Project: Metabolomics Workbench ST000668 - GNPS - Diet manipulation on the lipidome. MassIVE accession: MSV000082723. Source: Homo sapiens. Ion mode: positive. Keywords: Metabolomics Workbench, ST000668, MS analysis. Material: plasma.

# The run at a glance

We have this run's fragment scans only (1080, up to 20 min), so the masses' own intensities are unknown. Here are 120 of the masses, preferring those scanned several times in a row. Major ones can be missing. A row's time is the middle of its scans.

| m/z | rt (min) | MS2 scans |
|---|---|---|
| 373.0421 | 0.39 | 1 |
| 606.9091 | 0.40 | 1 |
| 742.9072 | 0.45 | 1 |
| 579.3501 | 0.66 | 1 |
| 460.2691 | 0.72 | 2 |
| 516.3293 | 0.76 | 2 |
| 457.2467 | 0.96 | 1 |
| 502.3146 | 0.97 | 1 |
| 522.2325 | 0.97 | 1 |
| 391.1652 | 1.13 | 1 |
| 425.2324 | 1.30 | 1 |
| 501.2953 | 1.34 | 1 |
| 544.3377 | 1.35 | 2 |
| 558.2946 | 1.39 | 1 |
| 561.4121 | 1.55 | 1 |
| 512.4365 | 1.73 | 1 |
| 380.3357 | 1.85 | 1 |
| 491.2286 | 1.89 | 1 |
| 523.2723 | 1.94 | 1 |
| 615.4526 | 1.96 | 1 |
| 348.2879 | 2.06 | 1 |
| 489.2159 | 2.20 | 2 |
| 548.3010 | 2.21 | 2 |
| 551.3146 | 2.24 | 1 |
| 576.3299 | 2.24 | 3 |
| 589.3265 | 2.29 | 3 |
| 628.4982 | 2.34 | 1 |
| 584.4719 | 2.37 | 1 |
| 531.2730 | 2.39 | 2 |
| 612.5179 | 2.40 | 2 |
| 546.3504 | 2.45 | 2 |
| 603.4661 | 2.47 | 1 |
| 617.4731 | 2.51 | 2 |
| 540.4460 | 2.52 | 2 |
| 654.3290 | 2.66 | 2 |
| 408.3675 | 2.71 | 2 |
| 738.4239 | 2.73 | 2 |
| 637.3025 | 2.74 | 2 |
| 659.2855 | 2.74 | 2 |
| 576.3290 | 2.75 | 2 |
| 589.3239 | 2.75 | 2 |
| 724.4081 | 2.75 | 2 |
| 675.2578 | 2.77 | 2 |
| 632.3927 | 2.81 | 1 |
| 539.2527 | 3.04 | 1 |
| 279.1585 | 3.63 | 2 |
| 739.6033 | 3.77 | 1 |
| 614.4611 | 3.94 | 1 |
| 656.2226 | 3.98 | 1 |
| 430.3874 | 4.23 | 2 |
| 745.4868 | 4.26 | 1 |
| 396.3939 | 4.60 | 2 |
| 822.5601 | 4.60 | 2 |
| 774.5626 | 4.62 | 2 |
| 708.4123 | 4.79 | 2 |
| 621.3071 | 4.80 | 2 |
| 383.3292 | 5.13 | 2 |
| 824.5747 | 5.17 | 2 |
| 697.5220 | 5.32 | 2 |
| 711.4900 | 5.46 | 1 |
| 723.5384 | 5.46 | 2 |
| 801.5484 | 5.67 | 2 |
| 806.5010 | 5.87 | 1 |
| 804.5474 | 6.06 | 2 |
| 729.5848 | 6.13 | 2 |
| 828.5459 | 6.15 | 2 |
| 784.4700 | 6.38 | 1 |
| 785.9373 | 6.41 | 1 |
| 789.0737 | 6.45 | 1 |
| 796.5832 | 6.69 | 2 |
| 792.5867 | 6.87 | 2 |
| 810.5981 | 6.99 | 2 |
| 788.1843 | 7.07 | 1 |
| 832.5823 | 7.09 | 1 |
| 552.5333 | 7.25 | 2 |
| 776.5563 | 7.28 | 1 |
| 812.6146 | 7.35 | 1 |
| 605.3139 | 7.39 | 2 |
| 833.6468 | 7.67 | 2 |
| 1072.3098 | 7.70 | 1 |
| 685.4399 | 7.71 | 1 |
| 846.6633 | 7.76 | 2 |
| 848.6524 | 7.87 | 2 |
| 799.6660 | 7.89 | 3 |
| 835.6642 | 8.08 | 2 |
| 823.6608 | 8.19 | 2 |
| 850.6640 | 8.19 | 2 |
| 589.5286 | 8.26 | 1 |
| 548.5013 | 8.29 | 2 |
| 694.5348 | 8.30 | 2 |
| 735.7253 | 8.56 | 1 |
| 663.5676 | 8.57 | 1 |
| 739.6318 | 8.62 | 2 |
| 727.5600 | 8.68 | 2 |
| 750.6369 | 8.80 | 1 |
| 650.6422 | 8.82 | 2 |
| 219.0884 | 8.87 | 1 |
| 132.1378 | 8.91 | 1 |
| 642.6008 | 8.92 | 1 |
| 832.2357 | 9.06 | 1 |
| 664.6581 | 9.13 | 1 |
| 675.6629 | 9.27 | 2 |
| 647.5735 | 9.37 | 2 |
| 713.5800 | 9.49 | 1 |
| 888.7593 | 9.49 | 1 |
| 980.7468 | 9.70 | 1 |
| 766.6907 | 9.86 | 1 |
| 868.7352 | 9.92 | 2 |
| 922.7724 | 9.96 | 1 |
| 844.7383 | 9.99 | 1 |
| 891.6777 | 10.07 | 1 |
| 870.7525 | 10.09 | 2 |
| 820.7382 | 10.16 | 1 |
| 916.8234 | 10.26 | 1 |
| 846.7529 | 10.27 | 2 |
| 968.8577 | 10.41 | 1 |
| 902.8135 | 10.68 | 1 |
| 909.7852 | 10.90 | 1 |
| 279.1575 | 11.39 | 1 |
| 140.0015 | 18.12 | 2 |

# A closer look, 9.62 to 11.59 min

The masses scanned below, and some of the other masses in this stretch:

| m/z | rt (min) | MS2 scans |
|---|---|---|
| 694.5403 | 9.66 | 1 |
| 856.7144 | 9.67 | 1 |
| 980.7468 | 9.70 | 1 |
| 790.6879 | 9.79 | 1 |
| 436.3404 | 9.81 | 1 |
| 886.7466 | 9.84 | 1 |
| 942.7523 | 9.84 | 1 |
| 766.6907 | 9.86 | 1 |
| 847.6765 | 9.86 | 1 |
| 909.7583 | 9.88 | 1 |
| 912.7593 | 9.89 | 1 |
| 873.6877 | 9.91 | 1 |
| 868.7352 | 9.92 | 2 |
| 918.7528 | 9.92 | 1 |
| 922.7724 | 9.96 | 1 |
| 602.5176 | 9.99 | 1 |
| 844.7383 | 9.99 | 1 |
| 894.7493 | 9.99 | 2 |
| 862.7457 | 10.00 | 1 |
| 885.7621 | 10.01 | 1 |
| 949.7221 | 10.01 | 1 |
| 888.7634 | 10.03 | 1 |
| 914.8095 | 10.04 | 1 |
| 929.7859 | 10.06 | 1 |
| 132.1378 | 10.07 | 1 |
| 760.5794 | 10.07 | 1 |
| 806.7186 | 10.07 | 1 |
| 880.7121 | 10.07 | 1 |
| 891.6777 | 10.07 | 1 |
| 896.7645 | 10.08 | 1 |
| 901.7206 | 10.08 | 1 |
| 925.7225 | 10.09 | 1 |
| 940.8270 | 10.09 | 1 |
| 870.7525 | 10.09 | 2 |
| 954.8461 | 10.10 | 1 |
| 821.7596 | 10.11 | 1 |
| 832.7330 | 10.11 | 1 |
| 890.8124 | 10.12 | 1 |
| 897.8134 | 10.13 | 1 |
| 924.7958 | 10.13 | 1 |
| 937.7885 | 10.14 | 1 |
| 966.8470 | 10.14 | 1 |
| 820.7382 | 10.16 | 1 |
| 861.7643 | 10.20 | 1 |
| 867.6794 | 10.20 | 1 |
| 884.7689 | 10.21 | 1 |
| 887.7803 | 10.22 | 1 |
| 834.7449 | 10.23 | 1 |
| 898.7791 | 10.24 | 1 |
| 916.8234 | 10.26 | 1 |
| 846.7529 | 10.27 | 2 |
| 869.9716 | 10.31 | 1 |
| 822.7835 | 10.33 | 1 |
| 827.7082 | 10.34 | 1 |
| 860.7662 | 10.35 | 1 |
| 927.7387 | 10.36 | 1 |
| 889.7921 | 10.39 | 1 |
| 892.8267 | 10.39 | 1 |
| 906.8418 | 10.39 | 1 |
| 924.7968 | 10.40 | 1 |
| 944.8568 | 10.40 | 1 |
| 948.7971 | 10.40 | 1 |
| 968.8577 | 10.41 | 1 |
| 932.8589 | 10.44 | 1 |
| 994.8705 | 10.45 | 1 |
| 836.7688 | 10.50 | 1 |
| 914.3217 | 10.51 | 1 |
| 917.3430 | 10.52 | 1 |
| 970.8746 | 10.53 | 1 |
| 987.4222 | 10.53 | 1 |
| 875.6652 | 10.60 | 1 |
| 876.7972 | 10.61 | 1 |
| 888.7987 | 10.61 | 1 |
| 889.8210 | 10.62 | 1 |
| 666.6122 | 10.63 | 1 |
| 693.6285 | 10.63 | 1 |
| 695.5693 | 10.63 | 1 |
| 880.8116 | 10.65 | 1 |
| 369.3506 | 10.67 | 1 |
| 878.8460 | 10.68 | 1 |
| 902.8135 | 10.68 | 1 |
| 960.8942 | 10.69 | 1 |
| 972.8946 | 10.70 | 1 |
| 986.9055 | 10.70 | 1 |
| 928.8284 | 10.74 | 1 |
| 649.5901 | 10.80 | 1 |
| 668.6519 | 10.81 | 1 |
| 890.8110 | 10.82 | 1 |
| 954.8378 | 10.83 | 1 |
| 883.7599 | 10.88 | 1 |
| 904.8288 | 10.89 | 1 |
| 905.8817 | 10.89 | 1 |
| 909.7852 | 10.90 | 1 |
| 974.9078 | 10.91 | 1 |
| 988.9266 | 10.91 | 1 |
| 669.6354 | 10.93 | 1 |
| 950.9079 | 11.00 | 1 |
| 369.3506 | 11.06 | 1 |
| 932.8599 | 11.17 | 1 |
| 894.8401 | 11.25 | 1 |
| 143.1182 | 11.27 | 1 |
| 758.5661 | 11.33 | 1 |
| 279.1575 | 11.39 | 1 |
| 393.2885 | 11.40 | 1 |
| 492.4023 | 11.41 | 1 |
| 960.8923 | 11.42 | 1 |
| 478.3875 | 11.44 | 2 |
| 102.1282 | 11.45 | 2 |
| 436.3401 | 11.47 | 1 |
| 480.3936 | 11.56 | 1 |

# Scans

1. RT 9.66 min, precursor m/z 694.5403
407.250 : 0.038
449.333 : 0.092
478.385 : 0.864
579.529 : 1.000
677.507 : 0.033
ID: Tentative composition C37H77NO8P+.

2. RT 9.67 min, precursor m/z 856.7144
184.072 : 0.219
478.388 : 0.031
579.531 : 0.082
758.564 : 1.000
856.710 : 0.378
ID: Tentative composition C50H99NO7P+. Much of the strong signal is not assigned to this ion.

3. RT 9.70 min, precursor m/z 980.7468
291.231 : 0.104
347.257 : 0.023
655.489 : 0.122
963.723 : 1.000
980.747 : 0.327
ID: Tentative composition C58H103NNaO9+. Another ion of the same compound would help confirm this. Confidence 0.67.
Peak formulas, by exact mass:
m/z 963.723 C58H100NaO9+
m/z 980.747 C58H103NNaO9+ precursor

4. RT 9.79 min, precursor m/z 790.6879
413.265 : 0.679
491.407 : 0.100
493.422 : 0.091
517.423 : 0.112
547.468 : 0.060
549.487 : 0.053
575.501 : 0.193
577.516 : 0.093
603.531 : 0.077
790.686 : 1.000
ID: Ion C49H92NO6+, likely [M+NH4]+ of C49H88O6; structure open. Confidence 0.80. Class: Glycerolipids. A better scan would help confirm this.
Peak formulas, by exact mass:
m/z 413.265 C26H37O4+
m/z 491.407 C31H55O4+
m/z 493.422 C31H57O4+
m/z 517.423 C33H57O4+
m/z 547.468 C35H63O4+
m/z 549.487 C35H65O4+
m/z 575.501 C37H67O4+
m/z 577.516 C37H69O4+
m/z 603.531 C39H71O4+
m/z 790.686 C49H92NO6+ precursor

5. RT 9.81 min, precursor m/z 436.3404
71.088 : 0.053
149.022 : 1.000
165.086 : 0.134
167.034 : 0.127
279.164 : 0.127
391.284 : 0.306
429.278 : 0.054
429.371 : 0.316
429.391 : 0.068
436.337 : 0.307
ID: Ion C26H46NO4+, likely [M+NH4]+ of C26H42O4; structure open. Confidence 0.88. Class: Benzene and substituted derivatives. A better scan would help confirm this.
Peak formulas, by exact mass:
m/z 149.022 C8H5O3+
m/z 167.034 C8H7O4+
m/z 391.284 C24H39O4+
m/z 436.337 C26H46NO4+ precursor

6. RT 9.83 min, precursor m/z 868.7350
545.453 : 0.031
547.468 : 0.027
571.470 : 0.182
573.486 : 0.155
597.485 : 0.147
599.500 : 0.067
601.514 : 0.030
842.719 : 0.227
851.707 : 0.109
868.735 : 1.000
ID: Composition C55H98NO6+; not identified further. Confidence 1.00. Class: Glycerolipids.
Peak formulas, by exact mass:
m/z 545.453 C35H61O4+
m/z 547.468 C35H63O4+
m/z 571.470 C37H63O4+
m/z 573.486 C37H65O4+
m/z 597.485 C39H65O4+
m/z 599.500 C39H67O4+
m/z 601.514 C39H69O4+
m/z 842.719 C53H96NO6+
m/z 851.707 C55H95O6+
m/z 868.735 C55H98NO6+ precursor

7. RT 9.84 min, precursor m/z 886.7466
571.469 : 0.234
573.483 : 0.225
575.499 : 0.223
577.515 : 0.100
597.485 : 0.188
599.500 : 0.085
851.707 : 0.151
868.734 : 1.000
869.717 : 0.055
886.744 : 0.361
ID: Composition C55H100NO7+; not identified further. Confidence 0.99. Class: Glycerolipids.
Peak formulas, by exact mass:
m/z 571.469 C37H63O4+
m/z 573.483 C37H65O4+
m/z 575.499 C37H67O4+
m/z 577.515 C37H69O4+
m/z 597.485 C39H65O4+
m/z 599.500 C39H67O4+
m/z 851.707 C55H95O6+
m/z 868.734 C55H98NO6+
m/z 869.717 C55H97O7+
m/z 886.744 C55H100NO7+ precursor

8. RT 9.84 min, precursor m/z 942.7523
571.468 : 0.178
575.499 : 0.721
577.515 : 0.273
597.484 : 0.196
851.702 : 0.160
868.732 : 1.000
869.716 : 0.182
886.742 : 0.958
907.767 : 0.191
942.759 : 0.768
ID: Tentative composition C61H100NO6+. Confidence 0.88.
Peak formulas, by exact mass:
m/z 571.468 C37H63O4+
m/z 575.499 C37H67O4+
m/z 577.515 C37H69O4+
m/z 597.484 C39H65O4+
m/z 942.759 C61H100NO6+ precursor

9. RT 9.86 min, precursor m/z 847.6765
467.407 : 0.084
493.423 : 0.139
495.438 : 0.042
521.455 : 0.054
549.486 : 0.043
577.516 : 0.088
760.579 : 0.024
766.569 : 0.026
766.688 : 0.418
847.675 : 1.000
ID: Tentative composition C53H92NaO6+.

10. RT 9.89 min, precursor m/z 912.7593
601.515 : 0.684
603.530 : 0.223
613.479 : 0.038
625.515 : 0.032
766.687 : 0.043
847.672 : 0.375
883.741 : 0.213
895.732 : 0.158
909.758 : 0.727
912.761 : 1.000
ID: Tentative composition C57H102NO7+. A better scan would help confirm this. Confidence 0.77.
Peak formulas, by exact mass:
m/z 601.515 C39H69O4+
m/z 603.530 C39H71O4+
m/z 613.479 C39H65O5+
m/z 625.515 C41H69O4+
m/z 883.741 C56H99O7+
m/z 895.732 C57H99O7+
m/z 912.761 C57H102NO7+ precursor

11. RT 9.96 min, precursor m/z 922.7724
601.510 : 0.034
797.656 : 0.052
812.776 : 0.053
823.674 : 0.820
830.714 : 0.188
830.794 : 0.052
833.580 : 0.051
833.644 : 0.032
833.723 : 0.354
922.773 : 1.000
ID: Tentative composition C59H102NO6+. What was isolated is the M+2 isotope of that ion. Confidence 0.77.

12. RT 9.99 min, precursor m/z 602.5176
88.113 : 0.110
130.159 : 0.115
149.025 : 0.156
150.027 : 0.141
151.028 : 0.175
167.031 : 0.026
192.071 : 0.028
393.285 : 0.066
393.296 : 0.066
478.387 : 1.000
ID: Candidate ion formulas, none certain: C38H68NO4+, score 0.13. Fragments with one fitting formula: 130.159 C8H20N+, 88.113 C5H14N+.

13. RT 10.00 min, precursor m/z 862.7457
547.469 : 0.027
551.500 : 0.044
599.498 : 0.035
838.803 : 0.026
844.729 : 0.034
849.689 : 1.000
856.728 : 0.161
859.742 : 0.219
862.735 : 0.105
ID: Tentative composition C53H100NO7+. Another ion of the same compound would help confirm this. Much of the strong signal is not assigned to this ion.

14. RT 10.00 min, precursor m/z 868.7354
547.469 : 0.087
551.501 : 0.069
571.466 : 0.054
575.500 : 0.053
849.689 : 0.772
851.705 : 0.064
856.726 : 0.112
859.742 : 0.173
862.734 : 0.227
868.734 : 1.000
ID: Composition C55H98NO6+; not identified further. Much of the strong signal is not assigned to this ion.

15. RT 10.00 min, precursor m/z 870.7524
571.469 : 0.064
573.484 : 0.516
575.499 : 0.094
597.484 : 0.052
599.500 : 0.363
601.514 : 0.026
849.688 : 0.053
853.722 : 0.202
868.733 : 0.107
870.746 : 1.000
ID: Composition C55H100NO6+; not identified further. Confidence 1.00. Class: Glycerolipids.
Peak formulas, by exact mass:
m/z 571.469 C37H63O4+
m/z 573.484 C37H65O4+
m/z 575.499 C37H67O4+
m/z 597.484 C39H65O4+
m/z 599.500 C39H67O4+
m/z 601.514 C39H69O4+
m/z 853.722 C55H97O6+
m/z 870.746 C55H100NO6+ precursor

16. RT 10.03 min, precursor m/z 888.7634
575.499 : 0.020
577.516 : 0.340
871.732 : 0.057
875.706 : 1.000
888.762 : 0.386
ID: Composition C55H102NO7+; not identified further. A better scan would help confirm this. Much of the strong signal is not assigned to this ion.

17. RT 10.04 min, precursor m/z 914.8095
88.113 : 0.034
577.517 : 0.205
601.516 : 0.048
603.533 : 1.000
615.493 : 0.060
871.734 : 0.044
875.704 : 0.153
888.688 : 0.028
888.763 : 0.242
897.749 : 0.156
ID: Ion C58H108NO6+, likely [M+NH4]+ of C58H104O6; structure open. Confidence 0.94. Class: Glycerolipids.
Peak formulas, by exact mass:
m/z 577.517 C37H69O4+
m/z 601.516 C39H69O4+
m/z 603.533 C39H71O4+
m/z 615.493 C39H67O5+

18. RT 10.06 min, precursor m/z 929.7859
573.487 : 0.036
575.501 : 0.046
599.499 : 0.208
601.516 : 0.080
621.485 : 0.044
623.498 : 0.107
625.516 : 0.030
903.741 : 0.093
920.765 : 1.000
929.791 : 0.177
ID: Tentative composition C57H105N2O7+. Another ion of the same compound would help confirm this. Much of the strong signal is not assigned to this ion.

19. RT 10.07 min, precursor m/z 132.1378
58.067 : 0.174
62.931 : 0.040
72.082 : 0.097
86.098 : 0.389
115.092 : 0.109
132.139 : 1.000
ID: Ion C7H18NO+, likely [M+H]+ of C7H17NO; structure open.

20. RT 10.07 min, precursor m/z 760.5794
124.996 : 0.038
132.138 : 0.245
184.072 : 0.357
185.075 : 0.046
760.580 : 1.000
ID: Composition C42H83NO8P+; not identified further. Confidence 1.00. Class: Glycerophospholipids.
Peak formulas, by exact mass:
m/z 132.138 C7H18NO+
m/z 184.072 C5H15NO4P+
m/z 760.580 C42H83NO8P+ precursor

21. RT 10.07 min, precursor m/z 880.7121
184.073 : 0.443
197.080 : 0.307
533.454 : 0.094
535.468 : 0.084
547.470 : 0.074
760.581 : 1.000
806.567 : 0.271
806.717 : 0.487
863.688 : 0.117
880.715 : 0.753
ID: Neutral losses: NH3 to 863.688, C2H2O3 to 806.717.

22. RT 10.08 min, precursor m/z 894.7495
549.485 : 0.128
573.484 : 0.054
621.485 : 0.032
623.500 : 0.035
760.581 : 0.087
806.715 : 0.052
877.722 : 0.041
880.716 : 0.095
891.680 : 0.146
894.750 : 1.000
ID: Tentative composition C57H100NO6+.

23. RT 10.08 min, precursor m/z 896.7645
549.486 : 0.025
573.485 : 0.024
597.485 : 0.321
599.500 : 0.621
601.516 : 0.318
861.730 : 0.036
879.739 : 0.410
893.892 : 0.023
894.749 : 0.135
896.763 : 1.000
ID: Composition C57H102NO6+; not identified further. Confidence 1.00. Class: Glycerolipids.
Peak formulas, by exact mass:
m/z 549.486 C35H65O4+
m/z 597.485 C39H65O4+
m/z 599.500 C39H67O4+
m/z 601.516 C39H69O4+
m/z 861.730 C57H97O5+
m/z 879.739 C57H99O6+
m/z 896.763 C57H102NO6+ precursor

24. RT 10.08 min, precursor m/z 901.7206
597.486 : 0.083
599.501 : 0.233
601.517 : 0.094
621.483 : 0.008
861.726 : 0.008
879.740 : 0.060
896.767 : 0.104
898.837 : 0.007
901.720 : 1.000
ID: Ion C57H98NaO6+, likely [M+Na]+ of C57H98O6; structure open. Confidence 0.94. Class: Glycerolipids.

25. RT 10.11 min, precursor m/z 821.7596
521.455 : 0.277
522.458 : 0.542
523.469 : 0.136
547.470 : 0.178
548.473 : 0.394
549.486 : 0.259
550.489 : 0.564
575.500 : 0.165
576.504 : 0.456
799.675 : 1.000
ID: Tentative composition C52H101O6+. Another ion of the same compound would help confirm this.

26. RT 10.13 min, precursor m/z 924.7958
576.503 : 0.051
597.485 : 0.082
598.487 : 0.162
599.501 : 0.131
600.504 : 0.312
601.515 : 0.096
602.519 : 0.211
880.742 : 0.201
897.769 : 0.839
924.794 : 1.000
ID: Composition C59H106NO6+; not identified further. Confidence 0.98. Class: Glycerolipids.
Peak formulas, by exact mass:
m/z 597.485 C39H65O4+
m/z 599.501 C39H67O4+
m/z 601.515 C39H69O4+
m/z 880.742 C56H98NO6+
m/z 924.794 C59H106NO6+ precursor

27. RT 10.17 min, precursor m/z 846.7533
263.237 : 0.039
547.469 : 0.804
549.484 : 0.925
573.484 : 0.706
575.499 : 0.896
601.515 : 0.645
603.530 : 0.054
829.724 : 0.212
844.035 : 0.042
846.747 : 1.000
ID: Lipid: TG 50:3 (C53H96O6, [M+NH4]+).
Peak formulas, by exact mass:
m/z 263.237 C18H31O+
m/z 547.469 C35H63O4+
m/z 549.484 C35H65O4+
m/z 573.484 C37H65O4+
m/z 575.499 C37H67O4+
m/z 601.515 C39H69O4+
m/z 603.530 C39H71O4+
m/z 829.724 C53H97O6+
m/z 846.747 C53H100NO6+ precursor

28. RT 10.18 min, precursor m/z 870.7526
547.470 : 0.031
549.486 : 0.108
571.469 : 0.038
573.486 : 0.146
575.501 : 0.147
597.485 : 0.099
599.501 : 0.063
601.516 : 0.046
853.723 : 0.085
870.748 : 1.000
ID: [M+NH4]+ of TG 52:5, C55H96O6 (rule-based lipid annotation).
Peak formulas, by exact mass:
m/z 547.470 C35H63O4+
m/z 549.486 C35H65O4+
m/z 571.469 C37H63O4+
m/z 573.486 C37H65O4+
m/z 575.501 C37H67O4+
m/z 597.485 C39H65O4+
m/z 599.501 C39H67O4+
m/z 601.516 C39H69O4+
m/z 853.723 C55H97O6+
m/z 870.748 C55H100NO6+ precursor

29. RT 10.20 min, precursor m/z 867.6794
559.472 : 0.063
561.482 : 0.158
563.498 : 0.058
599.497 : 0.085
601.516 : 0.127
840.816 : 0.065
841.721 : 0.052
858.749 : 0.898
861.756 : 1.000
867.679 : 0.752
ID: Elutes with scan 27, and the two masses fit one molecule, C53H96O6, as [M+NH4]+ there and [M+K]+ here. That would make the ion C53H96KO6+.

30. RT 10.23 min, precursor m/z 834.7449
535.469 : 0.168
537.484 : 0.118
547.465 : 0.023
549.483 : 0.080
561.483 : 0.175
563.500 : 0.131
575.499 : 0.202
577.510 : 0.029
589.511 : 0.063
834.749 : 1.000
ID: Ion C52H100NO6+, likely [M+NH4]+ of C52H96O6; structure open. Confidence 0.99. Class: Glycerolipids.
Peak formulas, by exact mass:
m/z 535.469 C34H63O4+
m/z 537.484 C34H65O4+
m/z 549.483 C35H65O4+
m/z 561.483 C36H65O4+
m/z 563.500 C36H67O4+
m/z 575.499 C37H67O4+
m/z 834.749 C52H100NO6+ precursor

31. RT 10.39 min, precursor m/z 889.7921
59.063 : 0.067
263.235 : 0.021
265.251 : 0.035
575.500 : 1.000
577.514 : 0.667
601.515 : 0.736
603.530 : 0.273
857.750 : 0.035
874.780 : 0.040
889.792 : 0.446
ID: Composition C55H105N2O6+; not identified further. Another ion of the same compound would help confirm this. Confidence 0.92.

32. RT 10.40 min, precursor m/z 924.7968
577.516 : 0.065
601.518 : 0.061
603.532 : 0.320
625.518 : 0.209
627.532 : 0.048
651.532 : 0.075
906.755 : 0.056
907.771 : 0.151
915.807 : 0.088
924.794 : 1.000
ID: triacylglycerol; TG 56:6; C59H102O6; [M+NH4]+. Sum composition; the individual chains are not resolved.
Peak formulas, by exact mass:
m/z 577.516 C37H69O4+
m/z 601.518 C39H69O4+
m/z 603.532 C39H71O4+
m/z 625.518 C41H69O4+
m/z 627.532 C41H71O4+
m/z 651.532 C43H71O4+
m/z 907.771 C59H103O6+
m/z 924.794 C59H106NO6+ precursor

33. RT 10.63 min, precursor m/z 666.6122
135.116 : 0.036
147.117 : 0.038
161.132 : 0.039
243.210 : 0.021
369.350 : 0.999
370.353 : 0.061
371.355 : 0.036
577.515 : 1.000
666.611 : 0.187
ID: Tentative composition C45H80NO2+.

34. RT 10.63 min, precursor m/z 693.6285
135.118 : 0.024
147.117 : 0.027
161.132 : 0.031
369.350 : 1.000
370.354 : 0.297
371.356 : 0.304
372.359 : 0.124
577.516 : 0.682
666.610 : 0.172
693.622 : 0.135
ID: Candidate ion formulas, none certain: C46H81N2O2+, score 0.15.

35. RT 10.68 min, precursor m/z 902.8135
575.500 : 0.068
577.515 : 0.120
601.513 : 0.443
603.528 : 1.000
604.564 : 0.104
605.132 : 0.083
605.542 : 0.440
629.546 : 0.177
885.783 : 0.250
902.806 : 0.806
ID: Formula only (level 4): ion C57H108NO6+; adduct uncertain.
Peak formulas, by exact mass:
m/z 575.500 C37H67O4+
m/z 577.515 C37H69O4+
m/z 601.513 C39H69O4+
m/z 604.564 C39H74NO3+
m/z 629.546 C41H73O4+
m/z 885.783 C57H105O6+
m/z 902.806 C57H108NO6+ precursor

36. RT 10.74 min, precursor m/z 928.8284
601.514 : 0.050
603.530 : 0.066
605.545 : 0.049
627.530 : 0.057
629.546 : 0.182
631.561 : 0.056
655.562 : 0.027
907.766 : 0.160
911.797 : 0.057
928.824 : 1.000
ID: Lipid: TG 56:4 (C59H106O6, [M+NH4]+). Sum composition; the individual chains are not resolved.
Peak formulas, by exact mass:
m/z 601.514 C39H69O4+
m/z 603.530 C39H71O4+
m/z 605.545 C39H73O4+
m/z 627.530 C41H71O4+
m/z 629.546 C41H73O4+
m/z 631.561 C41H75O4+
m/z 655.562 C43H75O4+
m/z 911.797 C59H107O6+
m/z 928.824 C59H110NO6+ precursor

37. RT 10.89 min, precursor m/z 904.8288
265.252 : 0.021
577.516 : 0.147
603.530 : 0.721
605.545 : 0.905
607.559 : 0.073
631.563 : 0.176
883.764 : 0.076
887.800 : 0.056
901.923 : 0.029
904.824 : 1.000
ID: [M+NH4]+ of TG 54:2, C57H106O6 (rule-based lipid annotation). Sum composition; the individual chains are not resolved.
Peak formulas, by exact mass:
m/z 577.516 C37H69O4+
m/z 603.530 C39H71O4+
m/z 605.545 C39H73O4+
m/z 631.563 C41H75O4+
m/z 887.800 C57H107O6+
m/z 904.824 C57H110NO6+ precursor

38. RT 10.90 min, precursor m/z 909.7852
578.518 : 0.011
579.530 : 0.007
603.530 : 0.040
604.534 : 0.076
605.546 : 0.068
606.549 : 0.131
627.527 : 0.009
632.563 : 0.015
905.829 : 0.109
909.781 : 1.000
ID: Comes out with scan 37, and together they fit one molecule, C57H106O6, as [M+NH4]+ there and [M+Na]+ here. So this ion is probably C57H106NaO6+.

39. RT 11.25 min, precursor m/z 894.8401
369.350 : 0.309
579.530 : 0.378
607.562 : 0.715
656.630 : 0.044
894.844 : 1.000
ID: Ion C56H112NO6+, likely [M+NH4]+ of C56H108O6; structure open. Confidence 1.00. Class: Glycerolipids.
Peak formulas, by exact mass:
m/z 369.350 C27H45+
m/z 579.530 C37H71O4+
m/z 607.562 C39H75O4+
m/z 894.844 C56H112NO6+ precursor

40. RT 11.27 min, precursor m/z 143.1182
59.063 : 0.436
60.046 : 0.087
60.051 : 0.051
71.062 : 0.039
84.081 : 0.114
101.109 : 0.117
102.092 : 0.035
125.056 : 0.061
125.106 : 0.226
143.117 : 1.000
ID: Ion C7H15N2O+, likely [M+H]+ of C7H14N2O; structure open.

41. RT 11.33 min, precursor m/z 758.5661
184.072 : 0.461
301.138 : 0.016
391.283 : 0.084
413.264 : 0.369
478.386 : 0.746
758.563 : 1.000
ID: PC 34:2, C42H80NO8P, [M+H]+; phosphatidylcholine by its class-specific fragments.
Peak formulas, by exact mass:
m/z 184.072 C5H15NO4P+
m/z 391.283 C24H39O4+
m/z 413.264 C19H42O7P+
m/z 478.386 C29H52NO4+
m/z 758.563 C42H81NO8P+ precursor

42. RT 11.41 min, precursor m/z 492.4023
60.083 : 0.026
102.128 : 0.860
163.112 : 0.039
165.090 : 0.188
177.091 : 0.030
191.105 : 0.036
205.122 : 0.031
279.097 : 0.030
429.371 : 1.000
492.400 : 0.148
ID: Composition C30H54NO4+; not identified further. Confidence 0.95.
Peak formulas, by exact mass:
m/z 165.090 C10H13O2+
m/z 429.371 C29H49O2+
m/z 492.400 C30H54NO4+ precursor

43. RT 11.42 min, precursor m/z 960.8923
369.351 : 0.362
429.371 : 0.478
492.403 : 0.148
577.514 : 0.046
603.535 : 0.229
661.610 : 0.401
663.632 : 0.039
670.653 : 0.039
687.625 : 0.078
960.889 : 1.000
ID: Composition C61H118NO6+; not identified further. Confidence 0.98. Class: Glycerolipids.
Peak formulas, by exact mass:
m/z 369.351 C27H45+
m/z 429.371 C29H49O2+
m/z 492.403 C30H54NO4+
m/z 577.514 C37H69O4+
m/z 603.535 C39H71O4+
m/z 661.610 C43H81O4+
m/z 663.632 C43H83O4+
m/z 670.653 C45H84NO2+
m/z 687.625 C45H83O4+
m/z 960.889 C61H118NO6+ precursor

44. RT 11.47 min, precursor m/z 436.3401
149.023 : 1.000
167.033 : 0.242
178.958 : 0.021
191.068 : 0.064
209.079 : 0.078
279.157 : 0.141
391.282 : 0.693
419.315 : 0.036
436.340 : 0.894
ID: Ion C26H46NO4+, likely [M+NH4]+ of C26H42O4; structure open. Confidence 0.94. Class: Benzene and substituted derivatives.
Peak formulas, by exact mass:
m/z 149.023 C8H5O3+
m/z 167.033 C8H7O4+
m/z 209.079 C11H13O4+
m/z 279.157 C16H23O4+
m/z 391.282 C24H39O4+
m/z 436.340 C26H46NO4+ precursor

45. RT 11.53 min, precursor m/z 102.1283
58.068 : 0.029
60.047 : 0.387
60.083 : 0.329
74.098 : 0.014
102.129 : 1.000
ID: Tentative composition C6H16N+.

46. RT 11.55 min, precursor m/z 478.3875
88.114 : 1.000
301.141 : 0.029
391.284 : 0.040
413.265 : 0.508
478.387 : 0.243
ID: Tentative composition C29H52NO4+. This spectrum alone may not be enough to confirm it. Much of the strong signal is not assigned to this ion.

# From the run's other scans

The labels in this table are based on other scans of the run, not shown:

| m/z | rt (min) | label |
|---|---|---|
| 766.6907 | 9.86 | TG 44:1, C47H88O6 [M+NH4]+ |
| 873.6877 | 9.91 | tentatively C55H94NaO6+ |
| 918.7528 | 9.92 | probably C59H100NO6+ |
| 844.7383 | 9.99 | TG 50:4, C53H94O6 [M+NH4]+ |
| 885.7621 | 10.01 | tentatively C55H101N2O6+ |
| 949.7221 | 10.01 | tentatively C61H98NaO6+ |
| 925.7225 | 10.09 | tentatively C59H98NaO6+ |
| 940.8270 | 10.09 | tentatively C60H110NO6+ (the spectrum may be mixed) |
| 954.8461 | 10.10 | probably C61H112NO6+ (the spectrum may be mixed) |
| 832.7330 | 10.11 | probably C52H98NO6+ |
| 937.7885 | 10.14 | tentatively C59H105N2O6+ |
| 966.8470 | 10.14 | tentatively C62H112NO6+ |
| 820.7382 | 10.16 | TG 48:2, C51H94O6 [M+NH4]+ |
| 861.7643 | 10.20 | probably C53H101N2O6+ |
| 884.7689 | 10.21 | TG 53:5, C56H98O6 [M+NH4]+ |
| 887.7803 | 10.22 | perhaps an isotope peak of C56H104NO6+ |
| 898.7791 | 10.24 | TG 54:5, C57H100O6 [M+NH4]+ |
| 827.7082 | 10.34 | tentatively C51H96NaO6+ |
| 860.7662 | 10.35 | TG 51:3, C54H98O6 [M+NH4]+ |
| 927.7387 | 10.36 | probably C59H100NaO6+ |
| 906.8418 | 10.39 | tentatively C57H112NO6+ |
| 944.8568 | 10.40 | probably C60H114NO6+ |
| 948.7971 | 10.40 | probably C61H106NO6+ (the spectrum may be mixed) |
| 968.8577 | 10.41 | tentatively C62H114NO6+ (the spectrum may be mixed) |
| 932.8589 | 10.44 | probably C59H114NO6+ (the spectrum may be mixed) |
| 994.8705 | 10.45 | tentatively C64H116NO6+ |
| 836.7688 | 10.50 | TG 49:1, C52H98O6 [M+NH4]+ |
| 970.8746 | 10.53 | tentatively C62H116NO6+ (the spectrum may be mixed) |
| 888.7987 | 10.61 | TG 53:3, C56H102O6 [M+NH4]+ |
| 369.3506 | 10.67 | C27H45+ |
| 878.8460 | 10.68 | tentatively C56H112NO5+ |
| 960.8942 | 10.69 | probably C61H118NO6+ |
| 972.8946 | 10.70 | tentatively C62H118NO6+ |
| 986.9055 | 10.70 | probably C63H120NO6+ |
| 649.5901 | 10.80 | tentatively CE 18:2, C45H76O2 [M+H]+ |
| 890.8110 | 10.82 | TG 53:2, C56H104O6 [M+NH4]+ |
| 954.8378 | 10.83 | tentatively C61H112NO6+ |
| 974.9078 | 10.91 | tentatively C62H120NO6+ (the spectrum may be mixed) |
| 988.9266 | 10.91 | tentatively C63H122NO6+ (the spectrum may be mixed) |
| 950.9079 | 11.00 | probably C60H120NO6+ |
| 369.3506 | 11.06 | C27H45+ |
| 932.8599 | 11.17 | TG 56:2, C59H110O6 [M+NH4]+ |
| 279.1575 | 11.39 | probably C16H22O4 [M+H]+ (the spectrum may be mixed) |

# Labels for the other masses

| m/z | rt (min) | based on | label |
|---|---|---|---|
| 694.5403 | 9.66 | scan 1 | tentatively C37H77NO8P+ |
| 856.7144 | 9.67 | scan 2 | tentatively C50H99NO7P+ (the spectrum may be mixed) |
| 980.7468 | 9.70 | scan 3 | tentatively C58H103NNaO9+ |
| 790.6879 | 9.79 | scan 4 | probably C49H88O6 [M+NH4]+ |
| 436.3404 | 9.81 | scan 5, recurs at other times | probably C26H42O4 [M+NH4]+ (perhaps background, or a peak's tail) |
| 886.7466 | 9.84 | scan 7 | C55H100NO7+ |
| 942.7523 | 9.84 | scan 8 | tentatively C61H100NO6+ |
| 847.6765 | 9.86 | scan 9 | tentatively C53H92NaO6+ |
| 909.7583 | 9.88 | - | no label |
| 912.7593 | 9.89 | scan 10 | tentatively C57H102NO7+ |
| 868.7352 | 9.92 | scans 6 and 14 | C55H98NO6+ |
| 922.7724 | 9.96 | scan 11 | perhaps an isotope peak of C59H102NO6+ |
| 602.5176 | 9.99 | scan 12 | no label |
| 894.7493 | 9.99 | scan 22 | tentatively C57H100NO6+ |
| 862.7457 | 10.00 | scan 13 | tentatively C53H100NO7+ (the spectrum may be mixed) |
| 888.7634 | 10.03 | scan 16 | probably C55H102NO7+ (the spectrum may be mixed) |
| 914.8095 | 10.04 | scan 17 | probably C58H104O6 [M+NH4]+ |
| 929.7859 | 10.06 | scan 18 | tentatively C57H105N2O7+ (the spectrum may be mixed) |
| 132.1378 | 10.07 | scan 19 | probably C7H17NO [M+H]+ |
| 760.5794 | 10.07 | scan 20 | C42H83NO8P+ |
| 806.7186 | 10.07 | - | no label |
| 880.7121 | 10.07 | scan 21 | no label |
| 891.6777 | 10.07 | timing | probably [M+K]+ of the molecule that gives 870.7525 (TG 52:5) |
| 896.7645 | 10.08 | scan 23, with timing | probably [M+NH4]+ of the molecule that gives 901.7206 (C57H98O6) |
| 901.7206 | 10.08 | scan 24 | probably C57H98O6 [M+Na]+ |
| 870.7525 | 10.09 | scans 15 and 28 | TG 52:5, C55H96O6 [M+NH4]+ |
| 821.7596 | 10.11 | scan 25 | tentatively C52H101O6+ |
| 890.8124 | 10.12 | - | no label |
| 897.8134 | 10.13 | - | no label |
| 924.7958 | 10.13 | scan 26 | C59H106NO6+ |
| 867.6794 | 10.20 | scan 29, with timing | probably [M+K]+ of the molecule that gives 846.7529 (TG 50:3) |
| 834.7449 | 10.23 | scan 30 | probably C52H96O6 [M+NH4]+ |
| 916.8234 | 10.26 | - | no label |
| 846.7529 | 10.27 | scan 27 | TG 50:3, C53H96O6 [M+NH4]+ |
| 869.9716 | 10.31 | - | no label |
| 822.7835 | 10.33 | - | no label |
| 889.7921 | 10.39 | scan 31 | probably C55H105N2O6+ |
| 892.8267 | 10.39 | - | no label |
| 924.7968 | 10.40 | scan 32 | TG 56:6, C59H102O6 [M+NH4]+ |
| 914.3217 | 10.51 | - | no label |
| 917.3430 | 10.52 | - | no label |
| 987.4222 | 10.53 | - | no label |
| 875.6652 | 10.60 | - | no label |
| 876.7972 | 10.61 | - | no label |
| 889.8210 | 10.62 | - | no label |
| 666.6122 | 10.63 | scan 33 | tentatively C45H80NO2+ |
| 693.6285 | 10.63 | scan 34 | no label |
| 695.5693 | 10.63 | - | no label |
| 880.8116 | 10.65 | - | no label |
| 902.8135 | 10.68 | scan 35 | C57H108NO6+ |
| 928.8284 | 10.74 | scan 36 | TG 56:4, C59H106O6 [M+NH4]+ |
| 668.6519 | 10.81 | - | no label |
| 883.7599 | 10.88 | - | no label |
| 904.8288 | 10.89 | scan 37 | TG 54:2, C57H106O6 [M+NH4]+ |
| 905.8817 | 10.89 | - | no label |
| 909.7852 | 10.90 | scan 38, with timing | probably [M+Na]+ of the molecule that gives 904.8288 (TG 54:2) |
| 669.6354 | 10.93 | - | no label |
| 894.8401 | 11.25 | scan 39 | probably C56H108O6 [M+NH4]+ |
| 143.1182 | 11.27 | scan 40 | probably C7H14N2O [M+H]+ |
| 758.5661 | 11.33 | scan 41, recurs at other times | PC 34:2, C42H80NO8P [M+H]+ (perhaps background, or a peak's tail) |
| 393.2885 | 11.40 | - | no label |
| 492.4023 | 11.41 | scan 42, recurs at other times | C30H54NO4+ (perhaps background, or a peak's tail) |
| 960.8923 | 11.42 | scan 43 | C61H118NO6+ |
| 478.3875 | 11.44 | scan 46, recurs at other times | tentatively C29H52NO4+ (the spectrum may be mixed) (perhaps background, or a peak's tail) |
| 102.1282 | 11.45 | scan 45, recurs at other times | tentatively C6H16N+ (perhaps background, or a peak's tail) |
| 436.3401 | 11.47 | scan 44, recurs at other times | probably C26H42O4 [M+NH4]+ (perhaps background, or a peak's tail) |
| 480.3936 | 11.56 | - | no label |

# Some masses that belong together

- At 10.08 min, 2 masses probably come from one molecule, C57H98O6: 901.7206 [M+Na]+ and 896.7645 [M+NH4]+.
- At 10.09 min, 2 masses probably come from one molecule, TG 52:5 (C55H96O6): 870.7525 [M+NH4]+ and 891.6777 [M+K]+.
- At 10.27 min, 2 masses probably come from one molecule, TG 50:3 (C53H96O6): 846.7529 [M+NH4]+ and 867.6794 [M+K]+.
- At 10.89 min, 2 masses probably come from one molecule, TG 54:2 (C57H106O6): 904.8288 [M+NH4]+ and 909.7852 [M+Na]+.